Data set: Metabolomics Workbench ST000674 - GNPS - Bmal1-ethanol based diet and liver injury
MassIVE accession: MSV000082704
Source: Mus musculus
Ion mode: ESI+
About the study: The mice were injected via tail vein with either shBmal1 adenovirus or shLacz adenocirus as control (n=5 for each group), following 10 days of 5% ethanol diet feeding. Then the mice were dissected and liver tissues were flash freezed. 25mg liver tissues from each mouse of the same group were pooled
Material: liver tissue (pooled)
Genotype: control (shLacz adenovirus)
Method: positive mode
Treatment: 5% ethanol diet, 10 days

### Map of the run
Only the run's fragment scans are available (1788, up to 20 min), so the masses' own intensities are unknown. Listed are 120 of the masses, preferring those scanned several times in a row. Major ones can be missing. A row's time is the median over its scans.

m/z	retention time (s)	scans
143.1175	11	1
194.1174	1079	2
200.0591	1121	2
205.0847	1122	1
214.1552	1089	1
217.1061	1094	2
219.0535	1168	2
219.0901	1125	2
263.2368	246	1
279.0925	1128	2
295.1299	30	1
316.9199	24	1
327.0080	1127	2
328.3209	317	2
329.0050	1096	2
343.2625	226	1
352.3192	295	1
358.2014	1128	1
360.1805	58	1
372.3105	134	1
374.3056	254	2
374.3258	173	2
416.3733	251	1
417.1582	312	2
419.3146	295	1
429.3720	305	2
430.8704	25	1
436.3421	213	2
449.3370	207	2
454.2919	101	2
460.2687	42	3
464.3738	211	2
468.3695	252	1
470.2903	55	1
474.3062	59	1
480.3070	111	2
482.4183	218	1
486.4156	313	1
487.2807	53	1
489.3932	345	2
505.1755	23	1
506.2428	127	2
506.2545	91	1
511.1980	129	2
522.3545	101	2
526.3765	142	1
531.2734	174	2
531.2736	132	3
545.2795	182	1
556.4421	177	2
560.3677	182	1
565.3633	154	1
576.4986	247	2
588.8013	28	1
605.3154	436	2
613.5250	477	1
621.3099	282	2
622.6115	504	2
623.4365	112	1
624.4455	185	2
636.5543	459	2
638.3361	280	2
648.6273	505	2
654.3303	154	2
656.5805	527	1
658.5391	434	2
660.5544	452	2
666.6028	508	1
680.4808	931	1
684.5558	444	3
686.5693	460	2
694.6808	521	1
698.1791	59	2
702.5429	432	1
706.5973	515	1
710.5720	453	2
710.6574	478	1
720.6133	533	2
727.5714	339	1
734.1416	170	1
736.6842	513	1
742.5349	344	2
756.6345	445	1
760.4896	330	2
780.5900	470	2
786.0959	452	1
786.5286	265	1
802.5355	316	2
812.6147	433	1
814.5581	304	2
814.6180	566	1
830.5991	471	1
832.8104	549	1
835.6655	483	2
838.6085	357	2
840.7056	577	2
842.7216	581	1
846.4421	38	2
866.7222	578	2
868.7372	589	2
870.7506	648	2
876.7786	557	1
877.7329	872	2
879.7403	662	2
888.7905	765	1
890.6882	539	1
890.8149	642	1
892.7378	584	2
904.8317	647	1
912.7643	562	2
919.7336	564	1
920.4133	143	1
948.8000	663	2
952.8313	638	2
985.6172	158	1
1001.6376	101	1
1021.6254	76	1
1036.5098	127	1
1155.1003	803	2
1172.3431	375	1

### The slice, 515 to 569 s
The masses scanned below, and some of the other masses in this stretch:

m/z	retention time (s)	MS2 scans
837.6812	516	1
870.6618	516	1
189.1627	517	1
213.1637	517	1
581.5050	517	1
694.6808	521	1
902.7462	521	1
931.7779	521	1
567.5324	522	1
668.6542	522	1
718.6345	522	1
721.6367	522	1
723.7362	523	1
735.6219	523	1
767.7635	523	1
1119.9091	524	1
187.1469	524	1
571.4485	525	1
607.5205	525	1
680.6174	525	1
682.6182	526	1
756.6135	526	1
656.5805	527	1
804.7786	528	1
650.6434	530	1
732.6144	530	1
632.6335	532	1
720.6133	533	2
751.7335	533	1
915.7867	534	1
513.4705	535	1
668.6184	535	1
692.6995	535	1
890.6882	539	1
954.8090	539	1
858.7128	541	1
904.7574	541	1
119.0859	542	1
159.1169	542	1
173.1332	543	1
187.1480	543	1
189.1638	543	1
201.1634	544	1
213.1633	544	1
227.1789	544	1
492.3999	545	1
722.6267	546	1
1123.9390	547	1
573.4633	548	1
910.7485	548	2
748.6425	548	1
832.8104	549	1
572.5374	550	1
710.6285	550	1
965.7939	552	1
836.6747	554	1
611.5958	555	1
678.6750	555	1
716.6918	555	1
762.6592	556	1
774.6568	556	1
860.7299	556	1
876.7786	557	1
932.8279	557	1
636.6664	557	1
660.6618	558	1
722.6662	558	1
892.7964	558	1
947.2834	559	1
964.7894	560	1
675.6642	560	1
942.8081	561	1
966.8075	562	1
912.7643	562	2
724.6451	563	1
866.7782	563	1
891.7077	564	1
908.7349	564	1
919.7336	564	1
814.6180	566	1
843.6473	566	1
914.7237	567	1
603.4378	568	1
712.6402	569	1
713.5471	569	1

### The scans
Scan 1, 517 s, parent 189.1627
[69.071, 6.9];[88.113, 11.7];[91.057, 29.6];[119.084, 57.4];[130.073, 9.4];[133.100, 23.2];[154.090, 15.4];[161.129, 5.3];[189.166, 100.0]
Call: Precursor loses C4H8 to 133.100. Low-mass fragments fit 88.113 C5H14N+.

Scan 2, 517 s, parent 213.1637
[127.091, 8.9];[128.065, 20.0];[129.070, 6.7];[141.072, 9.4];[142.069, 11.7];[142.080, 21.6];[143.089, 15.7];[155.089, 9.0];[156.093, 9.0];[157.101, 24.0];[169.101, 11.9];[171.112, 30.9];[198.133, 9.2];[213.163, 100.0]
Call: Tentative composition C16H21+.

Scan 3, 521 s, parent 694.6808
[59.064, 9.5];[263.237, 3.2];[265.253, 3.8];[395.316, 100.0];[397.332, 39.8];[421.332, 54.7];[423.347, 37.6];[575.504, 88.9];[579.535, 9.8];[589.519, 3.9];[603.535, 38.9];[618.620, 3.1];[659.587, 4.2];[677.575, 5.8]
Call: Reads as inorganic or metal-containing ion. This scan alone may not settle the call.

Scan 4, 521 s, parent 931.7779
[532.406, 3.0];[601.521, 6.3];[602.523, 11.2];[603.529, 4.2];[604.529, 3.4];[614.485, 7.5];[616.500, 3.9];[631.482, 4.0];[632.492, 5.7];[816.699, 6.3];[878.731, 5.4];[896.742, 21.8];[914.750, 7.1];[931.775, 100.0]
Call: Tentative composition C57H104NO8+. Class: Glycerolipids. What was isolated is the M+1 isotope of that ion.

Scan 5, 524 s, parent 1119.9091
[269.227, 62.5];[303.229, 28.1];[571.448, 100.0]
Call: Composition C76H120NaO4+; not identified further. Another ion of the same compound would help confirm this.

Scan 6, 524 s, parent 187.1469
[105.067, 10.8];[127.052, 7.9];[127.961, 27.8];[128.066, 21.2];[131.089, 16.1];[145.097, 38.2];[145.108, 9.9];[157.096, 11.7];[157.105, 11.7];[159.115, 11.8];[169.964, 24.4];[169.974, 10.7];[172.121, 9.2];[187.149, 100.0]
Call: Tentative composition C14H19+. The call may need more than this one scan. Much of the strong signal is not assigned to this ion.

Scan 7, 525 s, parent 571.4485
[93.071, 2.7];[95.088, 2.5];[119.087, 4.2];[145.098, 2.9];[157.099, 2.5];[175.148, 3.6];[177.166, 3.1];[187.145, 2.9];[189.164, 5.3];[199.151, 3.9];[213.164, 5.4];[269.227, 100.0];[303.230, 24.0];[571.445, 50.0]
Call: Likely VAE 18:2, CCCCCC=CCC=CCCCCCCCC(=O)OCC=C(C)C=CC=C(C)C=CC1=C(C)CCCC1(C)C or a close isomer (C38H60O2, [M+Na]+). Class: Fatty Acyls.
Peaks:
  571.445 = C38H60NaO2+ (precursor)
  303.230 = C18H32NaO2+
  269.227 = C20H29+
  213.164 = C16H21+
  189.164 = C14H21+

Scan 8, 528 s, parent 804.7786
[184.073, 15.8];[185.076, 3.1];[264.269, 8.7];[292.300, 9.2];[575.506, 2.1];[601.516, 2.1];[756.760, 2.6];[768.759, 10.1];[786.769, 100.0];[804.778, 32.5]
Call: Likely formula C52H101NO4 ([M+H]+, ion C52H102NO4+).
Peaks:
  804.778 = C52H102NO4+ (precursor)
  786.769 = C52H100NO3+
  768.759 = C52H98NO2+
  292.300 = C20H38N+
  264.269 = C18H34N+

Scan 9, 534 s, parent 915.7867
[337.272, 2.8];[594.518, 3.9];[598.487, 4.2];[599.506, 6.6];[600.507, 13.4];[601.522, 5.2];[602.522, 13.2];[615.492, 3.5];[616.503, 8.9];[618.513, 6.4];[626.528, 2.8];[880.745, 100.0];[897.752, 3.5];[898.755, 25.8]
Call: Tentative composition C57H104NO7+. What was isolated is the M+1 isotope of that ion.

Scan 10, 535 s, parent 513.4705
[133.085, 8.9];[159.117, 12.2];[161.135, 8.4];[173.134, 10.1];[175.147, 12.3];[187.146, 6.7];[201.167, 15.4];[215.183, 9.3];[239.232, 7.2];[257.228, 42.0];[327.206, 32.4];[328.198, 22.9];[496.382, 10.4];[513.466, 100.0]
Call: Low-mass fragments fit 159.117 C12H15+.

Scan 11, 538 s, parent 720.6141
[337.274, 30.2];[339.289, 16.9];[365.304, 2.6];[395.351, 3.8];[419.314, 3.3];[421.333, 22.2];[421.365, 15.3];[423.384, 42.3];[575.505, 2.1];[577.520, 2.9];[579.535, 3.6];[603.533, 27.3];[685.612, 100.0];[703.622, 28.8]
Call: Tentative composition C44H82NO6+. Class: Glycerolipids. This scan alone may not settle the call.
Peaks:
  603.533 = C39H71O4+
  423.384 = C27H51O3+
  421.365 = C27H49O3+
  421.333 = C26H45O4+
  339.289 = C21H39O3+
  337.274 = C21H37O3+

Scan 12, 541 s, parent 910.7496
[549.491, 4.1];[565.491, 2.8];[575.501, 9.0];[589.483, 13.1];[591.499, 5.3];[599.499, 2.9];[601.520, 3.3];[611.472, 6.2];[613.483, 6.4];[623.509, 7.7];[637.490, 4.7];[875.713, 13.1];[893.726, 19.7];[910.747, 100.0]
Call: Composition C57H100NO7+; not identified further. Class: Glycerolipids.
Peaks:
  910.747 = C57H100NO7+ (precursor)
  893.726 = C57H97O7+
  875.713 = C57H95O6+
  637.490 = C37H67NO7+•
  623.509 = C37H69NO6+•
  613.483 = C39H65O5+
  611.472 = C35H65NO7+•
  601.520 = C39H69O4+
  591.499 = C37H67O5+
  589.483 = C37H65O5+
  575.501 = C37H67O4+

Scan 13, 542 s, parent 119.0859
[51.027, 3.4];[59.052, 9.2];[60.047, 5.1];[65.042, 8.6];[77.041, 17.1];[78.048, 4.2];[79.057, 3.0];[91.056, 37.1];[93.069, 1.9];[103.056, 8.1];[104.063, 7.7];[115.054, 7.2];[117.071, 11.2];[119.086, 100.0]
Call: Composition C9H11+; not identified further. Possibly formed in the source.

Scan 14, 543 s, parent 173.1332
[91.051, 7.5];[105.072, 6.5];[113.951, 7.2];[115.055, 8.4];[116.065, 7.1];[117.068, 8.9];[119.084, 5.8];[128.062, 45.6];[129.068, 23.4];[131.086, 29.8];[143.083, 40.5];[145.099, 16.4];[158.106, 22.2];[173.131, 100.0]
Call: Precursor loses C3H6 to 131.086, C5H8 to 105.072. Low-mass fragments fit 131.086 C10H11+, 115.055 C9H7+.

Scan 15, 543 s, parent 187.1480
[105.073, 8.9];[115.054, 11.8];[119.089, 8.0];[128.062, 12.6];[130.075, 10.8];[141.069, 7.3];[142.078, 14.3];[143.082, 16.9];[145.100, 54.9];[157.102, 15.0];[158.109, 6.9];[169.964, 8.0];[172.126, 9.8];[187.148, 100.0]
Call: Tentative composition C14H19+. The call may need more than this one scan.

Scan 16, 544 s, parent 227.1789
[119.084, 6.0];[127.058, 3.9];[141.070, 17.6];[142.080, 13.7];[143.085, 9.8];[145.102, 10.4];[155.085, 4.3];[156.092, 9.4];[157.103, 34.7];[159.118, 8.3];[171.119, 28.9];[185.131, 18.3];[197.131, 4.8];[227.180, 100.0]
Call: Tentative composition C17H23+. The call may need more than this one scan.

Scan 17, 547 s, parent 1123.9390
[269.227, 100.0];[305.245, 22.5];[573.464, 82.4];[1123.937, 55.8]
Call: Tentatively VAE 18:1, CCCCCCCCC=CCCCCCCCC(=O)OCC=C(C)C=CC=C(C)C=CC1=C(C)CCCC1(C)C or a related isomer (C38H62O2, [2M+Na]+). Another ion of the same compound would help confirm this.
Peaks:
  1123.937 = C76H124NaO4+ (precursor)
  305.245 = C18H34NaO2+
  269.227 = C20H29+

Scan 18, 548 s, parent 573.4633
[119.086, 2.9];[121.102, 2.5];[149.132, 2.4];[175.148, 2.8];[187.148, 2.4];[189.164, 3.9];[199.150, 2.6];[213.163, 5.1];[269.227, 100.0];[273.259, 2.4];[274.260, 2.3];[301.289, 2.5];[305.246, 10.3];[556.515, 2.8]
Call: Appears at about the same time as scan 17, and together they fit one molecule, C38H62O2, as [2M+Na]+ there and [M+Na]+ here. Tentatively VAE 18:1, CCCCCCCCC=CCCCCCCCC(=O)OCC=C(C)C=CC=C(C)C=CC1=C(C)CCCC1(C)C or a related isomer (C38H62O2, [M+Na]+).
Peaks:
  269.227 = C20H29+
  213.163 = C16H21+

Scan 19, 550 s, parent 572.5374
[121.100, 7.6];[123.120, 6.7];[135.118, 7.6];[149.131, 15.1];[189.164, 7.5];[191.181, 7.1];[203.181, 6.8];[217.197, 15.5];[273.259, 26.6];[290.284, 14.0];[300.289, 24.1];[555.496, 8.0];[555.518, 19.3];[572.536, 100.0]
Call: Low-mass fragments fit 135.118 C10H15+.

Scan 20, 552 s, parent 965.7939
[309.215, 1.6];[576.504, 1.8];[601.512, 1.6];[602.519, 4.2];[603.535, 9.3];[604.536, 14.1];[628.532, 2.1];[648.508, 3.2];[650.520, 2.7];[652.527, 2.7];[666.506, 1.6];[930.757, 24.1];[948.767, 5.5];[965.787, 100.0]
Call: Tentative composition C61H106NO7+. What was isolated is the M+1 isotope of that ion.

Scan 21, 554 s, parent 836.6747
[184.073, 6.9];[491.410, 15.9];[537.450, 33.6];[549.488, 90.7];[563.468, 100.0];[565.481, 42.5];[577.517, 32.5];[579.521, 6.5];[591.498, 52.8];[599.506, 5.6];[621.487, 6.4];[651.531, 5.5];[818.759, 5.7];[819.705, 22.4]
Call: Tentative composition C53H90NO6+.
Peaks:
  621.487 = C41H65O4+
  599.506 = C39H67O4+
  591.498 = C37H67O5+
  577.517 = C37H69O4+
  565.481 = C35H65O5+
  563.468 = C35H63O5+
  549.488 = C35H65O4+
  537.450 = C33H61O5+
  491.410 = C31H55O4+

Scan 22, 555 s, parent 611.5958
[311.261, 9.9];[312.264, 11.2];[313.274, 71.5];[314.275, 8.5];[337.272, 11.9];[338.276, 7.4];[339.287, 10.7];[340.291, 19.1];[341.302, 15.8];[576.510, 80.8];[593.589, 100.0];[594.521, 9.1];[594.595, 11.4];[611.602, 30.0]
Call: Tentative composition C39H79O4+. Class: Glycerolipids.
Peaks:
  611.602 = C39H79O4+ (precursor)
  593.589 = C39H77O3+
  313.274 = C19H37O3+

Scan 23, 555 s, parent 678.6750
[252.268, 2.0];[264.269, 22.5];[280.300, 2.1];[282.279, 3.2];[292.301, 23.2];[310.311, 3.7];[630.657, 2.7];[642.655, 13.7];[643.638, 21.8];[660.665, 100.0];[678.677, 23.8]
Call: Tentatively the lipid Cer 44:1;O2 (C44H87NO3, [M+H]+).
Peaks:
  678.677 = C44H88NO3+ (precursor)
  660.665 = C44H86NO2+
  643.638 = C44H83O2+
  642.655 = C44H84NO+
  292.301 = C20H38N+
  264.269 = C18H34N+

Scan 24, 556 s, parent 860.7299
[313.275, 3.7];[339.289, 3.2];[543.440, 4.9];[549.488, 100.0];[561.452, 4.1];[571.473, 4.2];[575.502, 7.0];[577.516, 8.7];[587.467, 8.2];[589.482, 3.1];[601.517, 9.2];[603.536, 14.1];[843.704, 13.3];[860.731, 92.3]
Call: Tentative composition C53H98NO7+.
Peaks:
  860.731 = C53H98NO7+ (precursor)
  843.704 = C53H95O7+
  603.536 = C39H71O4+
  601.517 = C39H69O4+
  587.467 = C37H63O5+
  577.516 = C37H69O4+
  575.502 = C37H67O4+
  571.473 = C37H63O4+
  561.452 = C35H61O5+
  549.488 = C35H65O4+
  543.440 = C35H59O4+

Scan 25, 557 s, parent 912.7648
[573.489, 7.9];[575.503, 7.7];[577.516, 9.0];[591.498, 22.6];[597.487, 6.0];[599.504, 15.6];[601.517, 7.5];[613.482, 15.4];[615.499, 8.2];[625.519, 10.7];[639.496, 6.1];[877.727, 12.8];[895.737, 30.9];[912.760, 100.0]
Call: Tentative composition C57H102NO7+.
Peaks:
  912.760 = C57H102NO7+ (precursor)
  895.737 = C57H99O7+
  877.727 = C57H97O6+
  639.496 = C41H67O5+
  625.519 = C41H69O4+
  615.499 = C39H67O5+
  613.482 = C39H65O5+
  601.517 = C39H69O4+
  599.504 = C39H67O4+
  597.487 = C39H65O4+
  591.498 = C37H67O5+
  577.516 = C37H69O4+
  575.503 = C37H67O4+
  573.489 = C37H65O4+

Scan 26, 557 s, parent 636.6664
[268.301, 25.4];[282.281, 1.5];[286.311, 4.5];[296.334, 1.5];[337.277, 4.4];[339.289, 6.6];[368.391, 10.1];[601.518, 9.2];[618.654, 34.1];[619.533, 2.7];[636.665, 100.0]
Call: Likely formula C42H85NO2 ([M+H]+, ion C42H86NO2+).
Possible structures for C42H85NO2 [M+H]+ (probability):
  0.28 N-[(2S,3R)-3-hydroxyoctadecan-2-yl]tetracosanamide, CCCCCCCCCCCCCCCCCCCCCCCC(=O)NC(C)C(O)CCCCCCCCCCCCCCC
  0.72 other
Peaks:
  636.665 = C42H86NO2+ (precursor)
  618.654 = C42H84NO+
  368.391 = C24H50NO+
  286.311 = C18H40NO+
  282.281 = C18H36NO+
  268.301 = C18H38N+

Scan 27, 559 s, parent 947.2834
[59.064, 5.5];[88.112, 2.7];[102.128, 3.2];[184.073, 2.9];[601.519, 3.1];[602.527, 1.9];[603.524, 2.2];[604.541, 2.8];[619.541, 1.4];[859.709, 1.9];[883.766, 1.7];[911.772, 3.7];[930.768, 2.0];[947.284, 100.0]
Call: Low-mass fragments fit 102.128 C6H16N+, 88.112 C5H14N+.

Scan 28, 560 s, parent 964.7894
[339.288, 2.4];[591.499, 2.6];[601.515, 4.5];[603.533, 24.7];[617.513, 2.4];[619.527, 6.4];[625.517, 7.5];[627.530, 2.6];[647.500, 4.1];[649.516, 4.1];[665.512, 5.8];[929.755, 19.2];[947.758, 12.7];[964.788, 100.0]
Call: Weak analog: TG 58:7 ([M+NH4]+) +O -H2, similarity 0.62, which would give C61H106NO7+. Precursor loses H2O + NH3 to 929.755.

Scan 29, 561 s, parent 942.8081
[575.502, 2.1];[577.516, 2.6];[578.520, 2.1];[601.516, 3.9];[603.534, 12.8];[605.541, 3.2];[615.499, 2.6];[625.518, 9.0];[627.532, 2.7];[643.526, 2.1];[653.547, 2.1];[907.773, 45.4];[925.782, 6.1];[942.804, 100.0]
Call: Precursor loses NH3 to 925.782, H2O + NH3 to 907.773.

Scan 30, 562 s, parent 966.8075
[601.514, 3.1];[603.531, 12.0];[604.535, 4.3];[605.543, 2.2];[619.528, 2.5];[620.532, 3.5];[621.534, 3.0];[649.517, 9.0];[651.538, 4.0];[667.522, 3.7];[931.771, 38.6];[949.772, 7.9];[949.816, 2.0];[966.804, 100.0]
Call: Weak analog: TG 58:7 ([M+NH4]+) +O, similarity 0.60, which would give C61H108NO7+. Precursor loses H2O + NH3 to 931.771.

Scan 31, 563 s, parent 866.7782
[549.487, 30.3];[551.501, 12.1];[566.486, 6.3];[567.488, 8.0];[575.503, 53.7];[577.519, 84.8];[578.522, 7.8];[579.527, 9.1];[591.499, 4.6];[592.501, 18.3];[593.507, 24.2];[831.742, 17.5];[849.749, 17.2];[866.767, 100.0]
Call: Likely formula C53H100O7 ([M+NH4]+, ion C53H104NO7+). Class: Glycerolipids.
Peaks:
  849.749 = C53H101O7+
  831.742 = C53H99O6+
  577.519 = C37H69O4+
  551.501 = C35H67O4+
  549.487 = C35H65O4+

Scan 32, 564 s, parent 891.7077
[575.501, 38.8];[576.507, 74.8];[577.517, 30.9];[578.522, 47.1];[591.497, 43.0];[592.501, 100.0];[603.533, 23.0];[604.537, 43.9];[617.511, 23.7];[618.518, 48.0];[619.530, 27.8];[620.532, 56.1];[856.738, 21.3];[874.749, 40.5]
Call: Tentative composition C55H96NaO7+.

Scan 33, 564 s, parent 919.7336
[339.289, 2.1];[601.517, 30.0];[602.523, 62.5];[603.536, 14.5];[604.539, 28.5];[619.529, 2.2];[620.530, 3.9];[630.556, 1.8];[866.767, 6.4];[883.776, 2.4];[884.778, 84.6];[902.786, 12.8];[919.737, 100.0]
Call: Composition C57H100NaO7+; not identified further. Class: Glycerolipids. Another ion of the same compound would help confirm this.

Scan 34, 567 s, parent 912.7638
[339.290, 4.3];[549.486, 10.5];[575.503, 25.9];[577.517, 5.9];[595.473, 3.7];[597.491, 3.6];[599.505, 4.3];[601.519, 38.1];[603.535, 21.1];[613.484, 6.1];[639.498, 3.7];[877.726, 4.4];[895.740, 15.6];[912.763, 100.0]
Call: Tentative composition C57H102NO7+.
Peaks:
  912.763 = C57H102NO7+ (precursor)
  895.740 = C57H99O7+
  877.726 = C57H97O6+
  639.498 = C41H67O5+
  613.484 = C39H65O5+
  603.535 = C39H71O4+
  601.519 = C39H69O4+
  599.505 = C39H67O4+
  597.491 = C39H65O4+
  595.473 = C39H63O4+
  577.517 = C37H69O4+
  575.503 = C37H67O4+
  549.486 = C35H65O4+
  339.290 = C21H39O3+

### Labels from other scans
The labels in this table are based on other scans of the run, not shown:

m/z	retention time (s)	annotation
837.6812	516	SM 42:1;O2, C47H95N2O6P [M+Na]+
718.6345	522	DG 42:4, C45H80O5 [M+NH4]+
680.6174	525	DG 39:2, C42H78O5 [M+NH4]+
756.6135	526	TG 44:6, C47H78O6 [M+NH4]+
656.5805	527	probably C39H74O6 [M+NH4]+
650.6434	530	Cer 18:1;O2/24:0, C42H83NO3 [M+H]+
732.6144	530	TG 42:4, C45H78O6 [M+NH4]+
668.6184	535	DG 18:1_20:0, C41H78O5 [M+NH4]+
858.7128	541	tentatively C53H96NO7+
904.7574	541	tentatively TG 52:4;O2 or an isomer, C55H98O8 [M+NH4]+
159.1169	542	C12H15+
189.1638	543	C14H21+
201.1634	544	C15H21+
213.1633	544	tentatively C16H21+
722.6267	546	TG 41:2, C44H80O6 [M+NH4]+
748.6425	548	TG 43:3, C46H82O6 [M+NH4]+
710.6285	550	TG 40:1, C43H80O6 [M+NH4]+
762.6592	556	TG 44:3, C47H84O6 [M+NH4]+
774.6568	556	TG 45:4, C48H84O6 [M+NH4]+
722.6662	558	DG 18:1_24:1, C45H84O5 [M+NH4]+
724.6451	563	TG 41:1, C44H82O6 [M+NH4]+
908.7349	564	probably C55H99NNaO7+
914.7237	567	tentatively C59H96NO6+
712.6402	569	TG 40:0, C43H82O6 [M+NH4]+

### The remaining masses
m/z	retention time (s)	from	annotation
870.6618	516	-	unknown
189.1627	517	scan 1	unknown
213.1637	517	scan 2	tentatively C16H21+
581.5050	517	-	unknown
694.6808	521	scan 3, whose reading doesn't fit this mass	unknown
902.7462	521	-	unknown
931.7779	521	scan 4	perhaps an isotope peak of C57H104NO8+
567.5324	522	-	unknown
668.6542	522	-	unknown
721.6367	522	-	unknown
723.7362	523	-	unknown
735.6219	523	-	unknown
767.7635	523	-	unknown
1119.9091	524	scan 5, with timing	probably [2M+Na]+ of the molecule that gives 571.4485 (likely VAE 18:2 or an isomer)
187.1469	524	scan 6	tentatively C14H19+ (the spectrum may be mixed)
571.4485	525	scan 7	likely VAE 18:2 or an isomer, C38H60O2 [M+Na]+
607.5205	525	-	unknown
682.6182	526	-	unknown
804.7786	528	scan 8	probably C52H101NO4 [M+H]+
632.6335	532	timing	probably [M+H-H2O]+ of the molecule that gives 650.6434 (Cer 18:1;O2/24:0)
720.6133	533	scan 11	tentatively C44H82NO6+
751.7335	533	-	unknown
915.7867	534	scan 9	perhaps an isotope peak of C57H104NO7+
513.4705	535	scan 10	unknown
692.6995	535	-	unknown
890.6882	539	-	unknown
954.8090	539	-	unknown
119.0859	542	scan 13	probably C9H11+
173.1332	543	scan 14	unknown
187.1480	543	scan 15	tentatively C14H19+
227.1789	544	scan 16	tentatively C17H23+
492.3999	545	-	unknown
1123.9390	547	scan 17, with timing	probably [2M+Na]+ of the molecule that gives 573.4633 (tentatively VAE 18:1 or an isomer)
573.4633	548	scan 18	tentatively VAE 18:1 or an isomer, C38H62O2 [M+Na]+
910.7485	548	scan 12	C57H100NO7+
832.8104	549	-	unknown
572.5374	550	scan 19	unknown
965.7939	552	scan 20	perhaps an isotope peak of C61H106NO7+
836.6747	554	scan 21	tentatively C53H90NO6+
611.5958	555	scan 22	tentatively C39H79O4+
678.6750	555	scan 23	tentatively Cer 44:1;O2, C44H87NO3 [M+H]+
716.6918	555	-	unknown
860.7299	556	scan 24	tentatively C53H98NO7+
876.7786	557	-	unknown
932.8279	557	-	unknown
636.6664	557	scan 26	probably C42H85NO2 [M+H]+
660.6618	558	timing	probably [M+H-H2O]+ of the molecule that gives 678.6750 (tentatively Cer 44:1;O2)
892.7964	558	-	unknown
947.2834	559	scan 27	unknown
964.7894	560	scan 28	unknown
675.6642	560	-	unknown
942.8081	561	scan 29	unknown
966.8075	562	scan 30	unknown
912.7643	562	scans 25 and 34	tentatively C57H102NO7+
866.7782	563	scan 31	probably C53H100O7 [M+NH4]+
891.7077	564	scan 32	tentatively C55H96NaO7+
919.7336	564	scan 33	probably C57H100NaO7+
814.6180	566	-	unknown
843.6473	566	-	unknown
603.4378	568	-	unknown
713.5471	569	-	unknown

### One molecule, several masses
- At 525 s, 2 masses probably come from one molecule, likely VAE 18:2 or an isomer (C38H60O2): 571.4485 [M+Na]+ and 1119.9091 [2M+Na]+.
- At 530 s, 2 masses probably come from one molecule, Cer 18:1;O2/24:0 (C42H83NO3): 650.6434 [M+H]+ and 632.6335 [M+H-H2O]+.
- At 548 s, 2 masses probably come from one molecule, tentatively VAE 18:1 or an isomer (C38H62O2): 573.4633 [M+Na]+ and 1123.9390 [2M+Na]+.
- At 555 s, 2 masses probably come from one molecule, tentatively Cer 44:1;O2 (C44H87NO3): 678.6750 [M+H]+ and 660.6618 [M+H-H2O]+.